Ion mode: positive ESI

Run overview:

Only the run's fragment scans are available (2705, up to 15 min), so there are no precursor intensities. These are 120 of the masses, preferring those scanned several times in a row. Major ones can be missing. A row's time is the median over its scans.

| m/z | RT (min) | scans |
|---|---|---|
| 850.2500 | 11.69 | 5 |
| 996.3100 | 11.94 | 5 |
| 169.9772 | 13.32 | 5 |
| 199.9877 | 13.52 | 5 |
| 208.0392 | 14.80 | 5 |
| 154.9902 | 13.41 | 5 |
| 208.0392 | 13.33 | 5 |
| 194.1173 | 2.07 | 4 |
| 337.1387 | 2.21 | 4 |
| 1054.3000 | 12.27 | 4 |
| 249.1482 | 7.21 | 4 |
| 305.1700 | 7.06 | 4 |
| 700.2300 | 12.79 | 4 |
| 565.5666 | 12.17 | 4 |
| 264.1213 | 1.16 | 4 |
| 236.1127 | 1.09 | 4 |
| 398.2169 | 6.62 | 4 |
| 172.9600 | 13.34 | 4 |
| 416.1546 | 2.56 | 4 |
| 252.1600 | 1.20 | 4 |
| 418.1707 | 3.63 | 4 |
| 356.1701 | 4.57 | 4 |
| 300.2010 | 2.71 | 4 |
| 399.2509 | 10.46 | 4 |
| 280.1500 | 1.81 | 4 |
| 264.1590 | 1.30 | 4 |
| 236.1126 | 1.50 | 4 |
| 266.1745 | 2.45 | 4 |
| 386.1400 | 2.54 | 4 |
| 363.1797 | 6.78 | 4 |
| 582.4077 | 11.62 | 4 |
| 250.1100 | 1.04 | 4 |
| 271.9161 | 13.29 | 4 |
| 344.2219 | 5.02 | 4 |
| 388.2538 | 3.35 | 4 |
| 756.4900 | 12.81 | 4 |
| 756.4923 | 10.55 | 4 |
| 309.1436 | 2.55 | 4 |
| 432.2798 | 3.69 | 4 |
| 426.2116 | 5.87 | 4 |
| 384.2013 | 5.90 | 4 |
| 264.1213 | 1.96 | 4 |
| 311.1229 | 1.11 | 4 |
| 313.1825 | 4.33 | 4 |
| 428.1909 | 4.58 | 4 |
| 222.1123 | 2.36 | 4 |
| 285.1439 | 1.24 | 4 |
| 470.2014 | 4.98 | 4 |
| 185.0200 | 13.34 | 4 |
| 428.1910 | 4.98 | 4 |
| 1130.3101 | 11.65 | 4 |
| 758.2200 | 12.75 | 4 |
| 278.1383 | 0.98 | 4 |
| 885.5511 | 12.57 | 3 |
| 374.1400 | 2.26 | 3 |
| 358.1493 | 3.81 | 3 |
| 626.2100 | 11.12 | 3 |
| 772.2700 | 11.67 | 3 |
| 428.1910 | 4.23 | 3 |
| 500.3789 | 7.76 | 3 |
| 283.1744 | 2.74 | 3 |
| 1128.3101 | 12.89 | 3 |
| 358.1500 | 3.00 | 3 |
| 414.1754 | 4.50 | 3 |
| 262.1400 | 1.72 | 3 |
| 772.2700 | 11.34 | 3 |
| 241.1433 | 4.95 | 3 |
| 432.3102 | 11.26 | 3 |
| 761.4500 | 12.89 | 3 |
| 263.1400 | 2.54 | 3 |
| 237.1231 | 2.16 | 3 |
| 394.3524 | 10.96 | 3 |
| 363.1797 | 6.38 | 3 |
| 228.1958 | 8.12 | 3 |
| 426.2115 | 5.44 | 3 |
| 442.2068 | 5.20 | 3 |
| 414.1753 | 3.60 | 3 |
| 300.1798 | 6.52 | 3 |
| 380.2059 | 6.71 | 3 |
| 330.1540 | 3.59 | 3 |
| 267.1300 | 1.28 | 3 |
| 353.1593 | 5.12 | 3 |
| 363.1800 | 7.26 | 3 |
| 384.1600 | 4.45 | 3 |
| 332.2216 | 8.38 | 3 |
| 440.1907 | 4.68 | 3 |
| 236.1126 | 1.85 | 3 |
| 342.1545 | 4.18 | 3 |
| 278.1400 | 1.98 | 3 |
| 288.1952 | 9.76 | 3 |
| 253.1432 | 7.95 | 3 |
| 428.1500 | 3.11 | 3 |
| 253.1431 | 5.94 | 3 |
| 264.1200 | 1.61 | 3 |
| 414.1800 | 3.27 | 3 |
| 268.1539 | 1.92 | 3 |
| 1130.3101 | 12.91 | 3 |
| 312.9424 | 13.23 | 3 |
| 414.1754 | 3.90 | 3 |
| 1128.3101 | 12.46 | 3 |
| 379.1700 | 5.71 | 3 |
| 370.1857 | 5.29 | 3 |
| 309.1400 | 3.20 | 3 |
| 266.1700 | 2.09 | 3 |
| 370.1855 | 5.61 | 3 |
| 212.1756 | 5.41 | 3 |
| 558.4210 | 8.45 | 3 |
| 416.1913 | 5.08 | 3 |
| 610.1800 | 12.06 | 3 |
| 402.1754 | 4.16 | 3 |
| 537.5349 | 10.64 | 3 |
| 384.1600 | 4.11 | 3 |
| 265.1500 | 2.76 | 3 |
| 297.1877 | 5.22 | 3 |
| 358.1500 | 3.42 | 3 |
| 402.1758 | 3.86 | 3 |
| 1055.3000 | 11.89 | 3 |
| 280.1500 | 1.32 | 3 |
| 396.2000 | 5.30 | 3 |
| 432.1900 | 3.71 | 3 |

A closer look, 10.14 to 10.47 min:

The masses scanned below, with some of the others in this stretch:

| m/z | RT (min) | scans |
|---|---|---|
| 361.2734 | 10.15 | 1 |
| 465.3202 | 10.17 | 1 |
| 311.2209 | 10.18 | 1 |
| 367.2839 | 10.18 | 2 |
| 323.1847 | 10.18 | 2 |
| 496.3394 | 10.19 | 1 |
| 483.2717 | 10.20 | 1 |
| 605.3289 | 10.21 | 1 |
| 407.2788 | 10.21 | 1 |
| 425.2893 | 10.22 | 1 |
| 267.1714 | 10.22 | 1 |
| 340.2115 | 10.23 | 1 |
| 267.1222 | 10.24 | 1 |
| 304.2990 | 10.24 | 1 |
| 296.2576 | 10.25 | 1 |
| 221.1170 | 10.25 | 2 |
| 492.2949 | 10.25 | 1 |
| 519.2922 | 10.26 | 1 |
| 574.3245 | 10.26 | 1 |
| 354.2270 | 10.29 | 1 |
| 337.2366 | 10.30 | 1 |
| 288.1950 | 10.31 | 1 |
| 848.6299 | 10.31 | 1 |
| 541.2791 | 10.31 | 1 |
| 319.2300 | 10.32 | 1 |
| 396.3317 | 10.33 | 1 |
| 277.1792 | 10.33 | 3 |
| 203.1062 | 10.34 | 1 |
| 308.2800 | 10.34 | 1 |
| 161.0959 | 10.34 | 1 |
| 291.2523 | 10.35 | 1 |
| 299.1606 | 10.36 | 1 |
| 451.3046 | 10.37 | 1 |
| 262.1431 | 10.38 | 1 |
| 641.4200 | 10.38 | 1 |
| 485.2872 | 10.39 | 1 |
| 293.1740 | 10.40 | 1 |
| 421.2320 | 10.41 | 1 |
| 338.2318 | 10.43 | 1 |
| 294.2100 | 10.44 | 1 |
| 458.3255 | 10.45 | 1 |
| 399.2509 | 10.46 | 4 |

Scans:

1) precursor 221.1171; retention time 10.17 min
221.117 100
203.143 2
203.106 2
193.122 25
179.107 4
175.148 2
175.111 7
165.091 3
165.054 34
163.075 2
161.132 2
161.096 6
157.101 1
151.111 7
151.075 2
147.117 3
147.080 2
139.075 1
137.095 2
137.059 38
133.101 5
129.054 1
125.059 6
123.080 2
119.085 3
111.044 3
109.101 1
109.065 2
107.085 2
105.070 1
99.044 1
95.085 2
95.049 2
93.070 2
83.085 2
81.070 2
Ion formula C13H17O3+; adduct and structure open. (p = 1.00).
Peak formulas, by exact mass: 81.070 C6H9+; 83.085 C6H11+; 93.070 C7H9+; 95.049 C6H7O+; 95.085 C7H11+; 107.085 C8H11+; 109.065 C7H9O+; 111.044 C6H7O2+; 119.085 C9H11+; 123.080 C8H11O+; 125.059 C7H9O2+; 137.059 C8H9O2+; 137.095 C9H13O+; 147.080 C10H11O+; 147.117 C11H15+; 151.075 C9H11O2+; 151.111 C10H15O+; 161.096 C11H13O+; 165.054 C9H9O3+; 165.091 C10H13O2+; 175.111 C12H15O+; 179.107 C11H15O2+; 193.122 C12H17O2+; 203.106 C13H15O2+; 221.117 precursor

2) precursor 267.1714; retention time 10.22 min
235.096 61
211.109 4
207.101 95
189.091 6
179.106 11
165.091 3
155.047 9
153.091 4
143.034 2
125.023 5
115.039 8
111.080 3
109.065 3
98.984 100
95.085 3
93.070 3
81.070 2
[M+H]+ of C12H27O4P; best candidate, uncertain: Tributyl phosphate, CCCCOP(=O)(OCCCC)OCCCC. Much of the strong signal is not assigned to this ion.

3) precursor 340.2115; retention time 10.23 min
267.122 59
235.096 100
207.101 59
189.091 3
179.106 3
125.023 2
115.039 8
Best ion formula, uncertain: C18H30NO5+. (p = 0.51).
Peak formulas, by exact mass: 115.039 C5H7O3+; 207.101 C12H15O3+; 267.122 C14H19O5+

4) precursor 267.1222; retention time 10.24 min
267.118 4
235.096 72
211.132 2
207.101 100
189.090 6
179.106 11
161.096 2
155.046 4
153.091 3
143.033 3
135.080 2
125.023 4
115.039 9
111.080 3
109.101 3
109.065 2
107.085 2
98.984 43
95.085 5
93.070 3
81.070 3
Likely formula C14H18O5 ([M+H]+, ion C14H19O5+). (p = 0.88).
Peak formulas, by exact mass: 95.085 C7H11+; 115.039 C5H7O3+; 125.023 C6H5O3+; 179.106 C11H15O2+; 189.090 C12H13O2+; 207.101 C12H15O3+; 235.096 C13H15O4+

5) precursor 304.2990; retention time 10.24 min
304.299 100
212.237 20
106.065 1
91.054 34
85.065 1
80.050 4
Benzododecinium, CCCCCCCCCCCC[N+](C)(C)Cc1ccccc1 or a close isomer (C21H38N, [M]+). (p = 0.97). Class: Benzene and substituted derivatives.
Peak formulas, by exact mass: 80.050 C5H6N+; 91.054 C7H7+; 212.237 C14H30N+; 304.299 precursor

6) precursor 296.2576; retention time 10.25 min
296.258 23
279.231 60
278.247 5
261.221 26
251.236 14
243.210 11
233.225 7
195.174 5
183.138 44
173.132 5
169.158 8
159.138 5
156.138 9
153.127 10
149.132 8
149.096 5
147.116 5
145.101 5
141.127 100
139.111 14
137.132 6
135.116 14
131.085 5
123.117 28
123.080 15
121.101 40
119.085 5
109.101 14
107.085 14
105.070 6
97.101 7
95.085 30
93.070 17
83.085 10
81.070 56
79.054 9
Ion formula C18H34NO2+; adduct and structure open. (p = 1.00).
Peak formulas, by exact mass: 79.054 C6H7+; 81.070 C6H9+; 83.085 C6H11+; 93.070 C7H9+; 95.085 C7H11+; 97.101 C7H13+; 105.070 C8H9+; 107.085 C8H11+; 109.101 C8H13+; 119.085 C9H11+; 123.080 C8H11O+; 123.117 C9H15+; 131.085 C10H11+; 135.116 C10H15+; 137.132 C10H17+; 139.111 C9H15O+; 141.127 C9H17O+; 147.116 C11H15+; 149.096 C10H13O+; 149.132 C11H17+; 153.127 C10H17O+; 156.138 C9H18NO+; 159.138 C9H19O2+; 169.158 C11H21O+; 183.138 C11H19O2+; 195.174 C13H23O+; 233.225 C17H29+; 243.210 C18H27+; 251.236 C17H31O+; 261.221 C18H29O+; 278.247 C18H32NO+; 279.231 C18H31O2+; 296.258 precursor

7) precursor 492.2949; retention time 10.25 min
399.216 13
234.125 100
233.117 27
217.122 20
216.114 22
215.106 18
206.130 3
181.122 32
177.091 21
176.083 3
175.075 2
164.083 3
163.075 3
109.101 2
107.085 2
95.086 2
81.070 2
Likely formula C27H38O7 ([M+NH4]+, ion C27H42NO7+). (p = 0.76).
Peak formulas, by exact mass: 177.091 C11H13O2+; 181.122 C11H17O2+; 215.106 C14H15O2+; 216.114 C14H16O2+•; 217.122 C14H17O2+; 233.117 C14H17O3+; 234.125 C14H18O3+•; 399.216 C24H31O5+

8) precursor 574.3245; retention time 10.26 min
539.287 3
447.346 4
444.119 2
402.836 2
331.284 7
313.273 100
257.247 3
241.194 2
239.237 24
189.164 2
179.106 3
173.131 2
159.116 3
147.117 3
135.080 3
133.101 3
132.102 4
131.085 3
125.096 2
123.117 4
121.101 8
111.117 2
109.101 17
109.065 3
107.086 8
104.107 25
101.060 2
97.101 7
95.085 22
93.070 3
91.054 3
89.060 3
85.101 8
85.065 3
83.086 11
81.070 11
Low-mass fragments fit 109.101 C8H13+, 107.086 C8H11+, 104.107 C5H14NO+, 97.101 C7H13+, 95.085 C7H11+, 85.101 C6H13+, 83.086 C6H11+, 81.070 C6H9+. Formula candidates: C25H52NO11S+, score 0.21; C28H49ClN3O7+, score 0.10. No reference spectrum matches.

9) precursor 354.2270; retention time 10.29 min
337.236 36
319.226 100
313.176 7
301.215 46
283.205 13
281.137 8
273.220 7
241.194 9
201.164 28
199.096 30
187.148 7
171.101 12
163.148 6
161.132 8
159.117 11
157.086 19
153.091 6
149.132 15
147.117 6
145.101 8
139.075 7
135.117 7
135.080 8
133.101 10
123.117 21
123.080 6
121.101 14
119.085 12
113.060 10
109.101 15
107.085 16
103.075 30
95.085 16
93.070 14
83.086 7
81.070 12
Best ion formula, uncertain: C19H32NO5+. (p = 0.51).
Peak formulas, by exact mass: 81.070 C6H9+; 83.086 C6H11+; 93.070 C7H9+; 95.085 C7H11+; 103.075 C5H11O2+; 107.085 C8H11+; 109.101 C8H13+; 113.060 C6H9O2+; 119.085 C9H11+; 123.080 C8H11O+; 123.117 C9H15+; 135.080 C9H11O+; 135.117 C10H15+; 139.075 C8H11O2+; 147.117 C11H15+; 149.132 C11H17+; 153.091 C9H13O2+; 157.086 C8H13O3+; 159.117 C12H15+; 161.132 C12H17+; 163.148 C12H19+; 171.101 C9H15O3+; 187.148 C14H19+; 199.096 C10H15O4+; 201.164 C15H21+; 241.194 C18H25+; 281.137 C15H21O5+

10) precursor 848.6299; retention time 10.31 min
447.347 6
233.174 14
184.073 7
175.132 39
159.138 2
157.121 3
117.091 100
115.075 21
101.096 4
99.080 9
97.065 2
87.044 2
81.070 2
[M+NH4]+ of C42H86O15, probably CC(O)COC(C)COC(C)COC(C)COC(C)COC(C)COC(C)COC(C)COC(C)COC(C)COC(C)COC(C)COC(C)COC(C)CO. (p = 0.78). Class: Organooxygen compounds.
Peak formulas, by exact mass: 99.080 C6H11O+; 101.096 C6H13O+; 115.075 C6H11O2+; 117.091 C6H13O2+; 175.132 C9H19O3+; 233.174 C12H25O4+; 447.347 C28H47O4+
Chance of each structure for C42H86O15 [M+NH4]+: 78% CC(O)COC(C)COC(C)COC(C)COC(C)COC(C)COC(C)COC(C)COC(C)COC(C)COC(C)COC(C)COC(C)COC(C)CO; 22% other

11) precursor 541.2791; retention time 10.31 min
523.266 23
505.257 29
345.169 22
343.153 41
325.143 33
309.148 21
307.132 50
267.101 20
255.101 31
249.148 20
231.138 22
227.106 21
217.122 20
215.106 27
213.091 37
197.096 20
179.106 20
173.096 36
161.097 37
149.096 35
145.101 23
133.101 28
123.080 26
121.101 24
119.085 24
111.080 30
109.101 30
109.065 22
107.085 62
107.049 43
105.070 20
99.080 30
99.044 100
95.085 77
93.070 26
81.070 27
Ion formula C31H41O8+; adduct and structure open. (p = 0.99).
Peak formulas, by exact mass: 81.070 C6H9+; 93.070 C7H9+; 95.085 C7H11+; 99.044 C5H7O2+; 99.080 C6H11O+; 105.070 C8H9+; 107.049 C7H7O+; 107.085 C8H11+; 109.065 C7H9O+; 109.101 C8H13+; 111.080 C7H11O+; 119.085 C9H11+; 123.080 C8H11O+; 149.096 C10H13O+; 161.097 C11H13O+; 173.096 C12H13O+; 179.106 C11H15O2+; 197.096 C14H13O+; 213.091 C14H13O2+; 215.106 C14H15O2+; 217.122 C14H17O2+; 227.106 C15H15O2+; 231.138 C15H19O2+; 249.148 C15H21O3+; 255.101 C16H15O3+; 267.101 C17H15O3+; 307.132 C20H19O3+; 309.148 C20H21O3+; 325.143 C20H21O4+; 343.153 C20H23O5+; 345.169 C20H25O5+; 505.257 C31H37O6+

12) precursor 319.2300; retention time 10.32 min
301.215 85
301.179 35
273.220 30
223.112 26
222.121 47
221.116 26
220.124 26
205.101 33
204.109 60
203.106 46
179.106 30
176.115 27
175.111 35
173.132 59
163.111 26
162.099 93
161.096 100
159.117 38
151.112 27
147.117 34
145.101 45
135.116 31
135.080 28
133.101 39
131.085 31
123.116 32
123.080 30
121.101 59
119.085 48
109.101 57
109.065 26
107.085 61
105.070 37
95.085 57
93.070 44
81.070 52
Low-mass fragments fit 119.085 C9H11+, 109.101 C8H13+, 109.065 C7H9O+, 107.085 C8H11+, 105.070 C8H9+, 95.085 C7H11+, 93.070 C7H9+, 81.070 C6H9+. Formula: undetermined. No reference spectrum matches.

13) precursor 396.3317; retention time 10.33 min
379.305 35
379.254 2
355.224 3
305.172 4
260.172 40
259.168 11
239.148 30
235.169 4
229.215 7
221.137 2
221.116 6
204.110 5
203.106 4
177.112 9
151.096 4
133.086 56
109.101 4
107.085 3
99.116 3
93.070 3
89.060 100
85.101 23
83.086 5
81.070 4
Likely formula C20H42O6 ([M+NH4]+, ion C20H46NO6+). (p = 0.93).
Peak formulas, by exact mass: 83.086 C6H11+; 85.101 C6H13+; 89.060 C4H9O2+; 109.101 C8H13+; 151.096 C6H15O4+; 177.112 C8H17O4+; 239.148 C10H23O6+; 379.305 C20H43O6+
Chance of each structure for C20H42O6 [M+NH4]+: 52% 2-[2-[2-[2-(2-decoxyethoxy)ethoxy]ethoxy]ethoxy]ethanol, CCCCCCCCCCOCCOCCOCCOCCOCCO; 6% CCCCC(C)CCCCOCCOCCOCCOCCOCCO; 5% CCCCCCC(C)CCOCCOCCOCCOCCOCCO; 4% CC(C)CCCCCCCOCCOCCOCCOCCOCCO; 4% CCCCCC(C)CCCOCCOCCOCCOCCOCCO; 29% other

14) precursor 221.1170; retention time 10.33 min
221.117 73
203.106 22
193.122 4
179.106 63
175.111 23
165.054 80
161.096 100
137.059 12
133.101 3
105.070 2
Ion formula C13H17O3+; adduct and structure open. (p = 1.00).
Peak formulas, by exact mass: 137.059 C8H9O2+; 161.096 C11H13O+; 165.054 C9H9O3+; 175.111 C12H15O+; 179.106 C11H15O2+; 193.122 C12H17O2+; 203.106 C13H15O2+; 221.117 precursor

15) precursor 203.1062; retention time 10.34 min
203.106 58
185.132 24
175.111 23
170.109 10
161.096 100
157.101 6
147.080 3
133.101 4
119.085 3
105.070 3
Ion formula C13H15O2+; adduct and structure open. (p = 1.00).
Peak formulas, by exact mass: 157.101 C12H13+; 161.096 C11H13O+; 175.111 C12H15O+; 203.106 precursor

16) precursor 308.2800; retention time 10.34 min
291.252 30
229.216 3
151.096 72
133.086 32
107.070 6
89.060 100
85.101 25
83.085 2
Tentatively 2-[2-(2-decoxyethoxy)ethoxy]ethanol, CCCCCCCCCCOCCOCCOCCO or a related isomer (C16H34O4, [M+NH4]+). (p = 0.56).
Peak formulas, by exact mass: 85.101 C6H13+; 107.070 C4H11O3+; 151.096 C6H15O4+; 291.252 C16H35O4+

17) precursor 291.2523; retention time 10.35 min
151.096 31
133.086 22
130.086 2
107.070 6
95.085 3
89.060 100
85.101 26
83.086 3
Comes out with scan 16, and together they fit one molecule, C16H34O4, as [M+NH4]+ there and [M+H]+ here. That would make the ion C16H35O4+.
Peak formulas, by exact mass: 85.101 C6H13+; 107.070 C4H11O3+; 151.096 C6H15O4+

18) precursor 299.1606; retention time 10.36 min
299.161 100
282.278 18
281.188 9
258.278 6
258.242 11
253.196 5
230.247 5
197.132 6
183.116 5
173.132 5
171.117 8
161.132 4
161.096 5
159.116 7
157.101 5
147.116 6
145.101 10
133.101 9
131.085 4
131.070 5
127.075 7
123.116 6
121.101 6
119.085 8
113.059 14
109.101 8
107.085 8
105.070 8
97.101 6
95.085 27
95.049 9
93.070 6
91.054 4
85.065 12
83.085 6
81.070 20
Tentatively Bis(2-butoxyethyl) hydrogen phosphate, CCCCOCCOP(=O)(O)OCCOCCCC or a related isomer (C12H27O6P, [M+H]+). This scan alone may not settle the call. (p = 0.64).
Peak formulas, by exact mass: 81.070 C6H9+; 83.085 C6H11+; 85.065 C5H9O+; 91.054 C7H7+; 93.070 C7H9+; 95.049 C6H7O+; 95.085 C7H11+; 97.101 C7H13+; 105.070 C8H9+; 107.085 C8H11+; 109.101 C8H13+; 113.059 C6H9O2+; 119.085 C9H11+; 123.116 C9H15+; 127.075 C7H11O2+; 131.070 C6H11O3+; 131.085 C10H11+; 147.116 C11H15+; 157.101 C12H13+; 159.116 C12H15+; 161.096 C11H13O+; 161.132 C12H17+; 299.161 precursor
Chance of each structure for C12H27O6P [M+H]+: 22% Bis(2-butoxyethyl) hydrogen phosphate, CCCCOCCOP(=O)(O)OCCOCCCC; 78% other

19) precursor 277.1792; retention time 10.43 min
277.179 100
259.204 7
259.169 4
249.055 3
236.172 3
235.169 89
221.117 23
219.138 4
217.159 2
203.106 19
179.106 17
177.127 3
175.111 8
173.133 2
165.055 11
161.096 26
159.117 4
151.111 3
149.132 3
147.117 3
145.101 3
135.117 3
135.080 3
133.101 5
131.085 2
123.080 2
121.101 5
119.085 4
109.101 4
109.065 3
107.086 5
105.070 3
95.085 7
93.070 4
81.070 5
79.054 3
Ion formula C17H25O3+; adduct and structure open. (p = 1.00).
Peak formulas, by exact mass: 81.070 C6H9+; 93.070 C7H9+; 95.085 C7H11+; 107.086 C8H11+; 109.101 C8H13+; 119.085 C9H11+; 159.117 C12H15+; 161.096 C11H13O+; 165.055 C9H9O3+; 175.111 C12H15O+; 179.106 C11H15O2+; 203.106 C13H15O2+; 219.138 C14H19O2+; 221.117 C13H17O3+; 235.169 C15H23O2+; 259.169 C17H23O2+; 277.179 precursor

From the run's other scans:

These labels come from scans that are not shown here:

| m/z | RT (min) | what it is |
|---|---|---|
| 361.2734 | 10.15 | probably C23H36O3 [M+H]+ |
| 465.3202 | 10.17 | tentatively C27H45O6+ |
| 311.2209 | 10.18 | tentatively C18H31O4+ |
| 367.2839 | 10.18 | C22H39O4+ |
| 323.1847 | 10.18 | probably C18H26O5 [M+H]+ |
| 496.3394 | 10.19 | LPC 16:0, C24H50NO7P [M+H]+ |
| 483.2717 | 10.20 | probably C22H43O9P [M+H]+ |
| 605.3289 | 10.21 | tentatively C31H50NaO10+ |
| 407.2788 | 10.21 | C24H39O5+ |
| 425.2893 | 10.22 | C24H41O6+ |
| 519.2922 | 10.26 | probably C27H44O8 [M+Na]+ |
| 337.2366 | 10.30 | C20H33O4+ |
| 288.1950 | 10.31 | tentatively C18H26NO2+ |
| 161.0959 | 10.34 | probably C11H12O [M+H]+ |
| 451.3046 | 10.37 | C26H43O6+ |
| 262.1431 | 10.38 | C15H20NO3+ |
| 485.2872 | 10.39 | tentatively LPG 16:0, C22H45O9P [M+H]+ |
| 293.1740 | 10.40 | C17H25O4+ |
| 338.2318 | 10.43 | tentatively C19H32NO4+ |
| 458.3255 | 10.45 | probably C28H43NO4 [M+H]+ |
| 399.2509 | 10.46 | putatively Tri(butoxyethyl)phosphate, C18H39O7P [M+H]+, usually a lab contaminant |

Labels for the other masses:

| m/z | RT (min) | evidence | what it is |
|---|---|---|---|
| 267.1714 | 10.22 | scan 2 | tentatively Tributyl phosphate, C12H27O4P [M+H]+ (the spectrum may be mixed), usually a lab contaminant |
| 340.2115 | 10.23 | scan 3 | tentatively C18H30NO5+ |
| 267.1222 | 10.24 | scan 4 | probably C14H18O5 [M+H]+ |
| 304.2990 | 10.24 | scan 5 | Benzododecinium or an isomer, C21H38N [M]+, usually a lab contaminant |
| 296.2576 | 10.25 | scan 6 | C18H34NO2+ |
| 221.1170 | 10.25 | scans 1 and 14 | C13H17O3+ |
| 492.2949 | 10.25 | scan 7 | probably C27H38O7 [M+NH4]+ |
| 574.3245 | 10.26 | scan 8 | unassigned |
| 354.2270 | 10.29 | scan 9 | tentatively C19H32NO5+ |
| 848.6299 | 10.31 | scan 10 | likely CC(O)COC(C)COC(C)COC(C)COC(C)COC(C)COC(C)COC(C)COC(C)COC(C)COC(C)COC(C)COC(C)COC(C)CO, C42H86O15 [M+NH4]+, usually a lab contaminant |
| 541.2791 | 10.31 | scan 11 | C31H41O8+ |
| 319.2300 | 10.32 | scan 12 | unassigned |
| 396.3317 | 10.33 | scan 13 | probably C20H42O6 [M+NH4]+ |
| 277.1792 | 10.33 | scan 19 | C17H25O3+ |
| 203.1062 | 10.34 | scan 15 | C13H15O2+ |
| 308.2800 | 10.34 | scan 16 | tentatively 2-[2-(2-decoxyethoxy)ethoxy]ethanol or an isomer, C16H34O4 [M+NH4]+, usually a lab contaminant |
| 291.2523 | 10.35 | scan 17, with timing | probably [M+H]+ of the molecule that gives 308.2800 (tentatively 2-[2-(2-decoxyethoxy)ethoxy]ethanol or an isomer), usually a lab contaminant |
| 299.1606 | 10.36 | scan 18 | tentatively Bis(2-butoxyethyl) hydrogen phosphate or an isomer, C12H27O6P [M+H]+, usually a lab contaminant |
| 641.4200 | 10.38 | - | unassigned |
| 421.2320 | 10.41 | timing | probably [M+Na]+ of the molecule that gives 399.2509 (putatively Tri(butoxyethyl)phosphate), usually a lab contaminant |
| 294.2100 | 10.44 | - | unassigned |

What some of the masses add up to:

- At 10.34 min, 2 masses probably come from one molecule, tentatively 2-[2-(2-decoxyethoxy)ethoxy]ethanol or an isomer (C16H34O4), usually a lab contaminant: 308.2800 [M+NH4]+ and 291.2523 [M+H]+.
- At 10.46 min, 2 masses probably come from one molecule, putatively Tri(butoxyethyl)phosphate (C18H39O7P), usually a lab contaminant: 399.2509 [M+H]+ and 421.2320 [M+Na]+.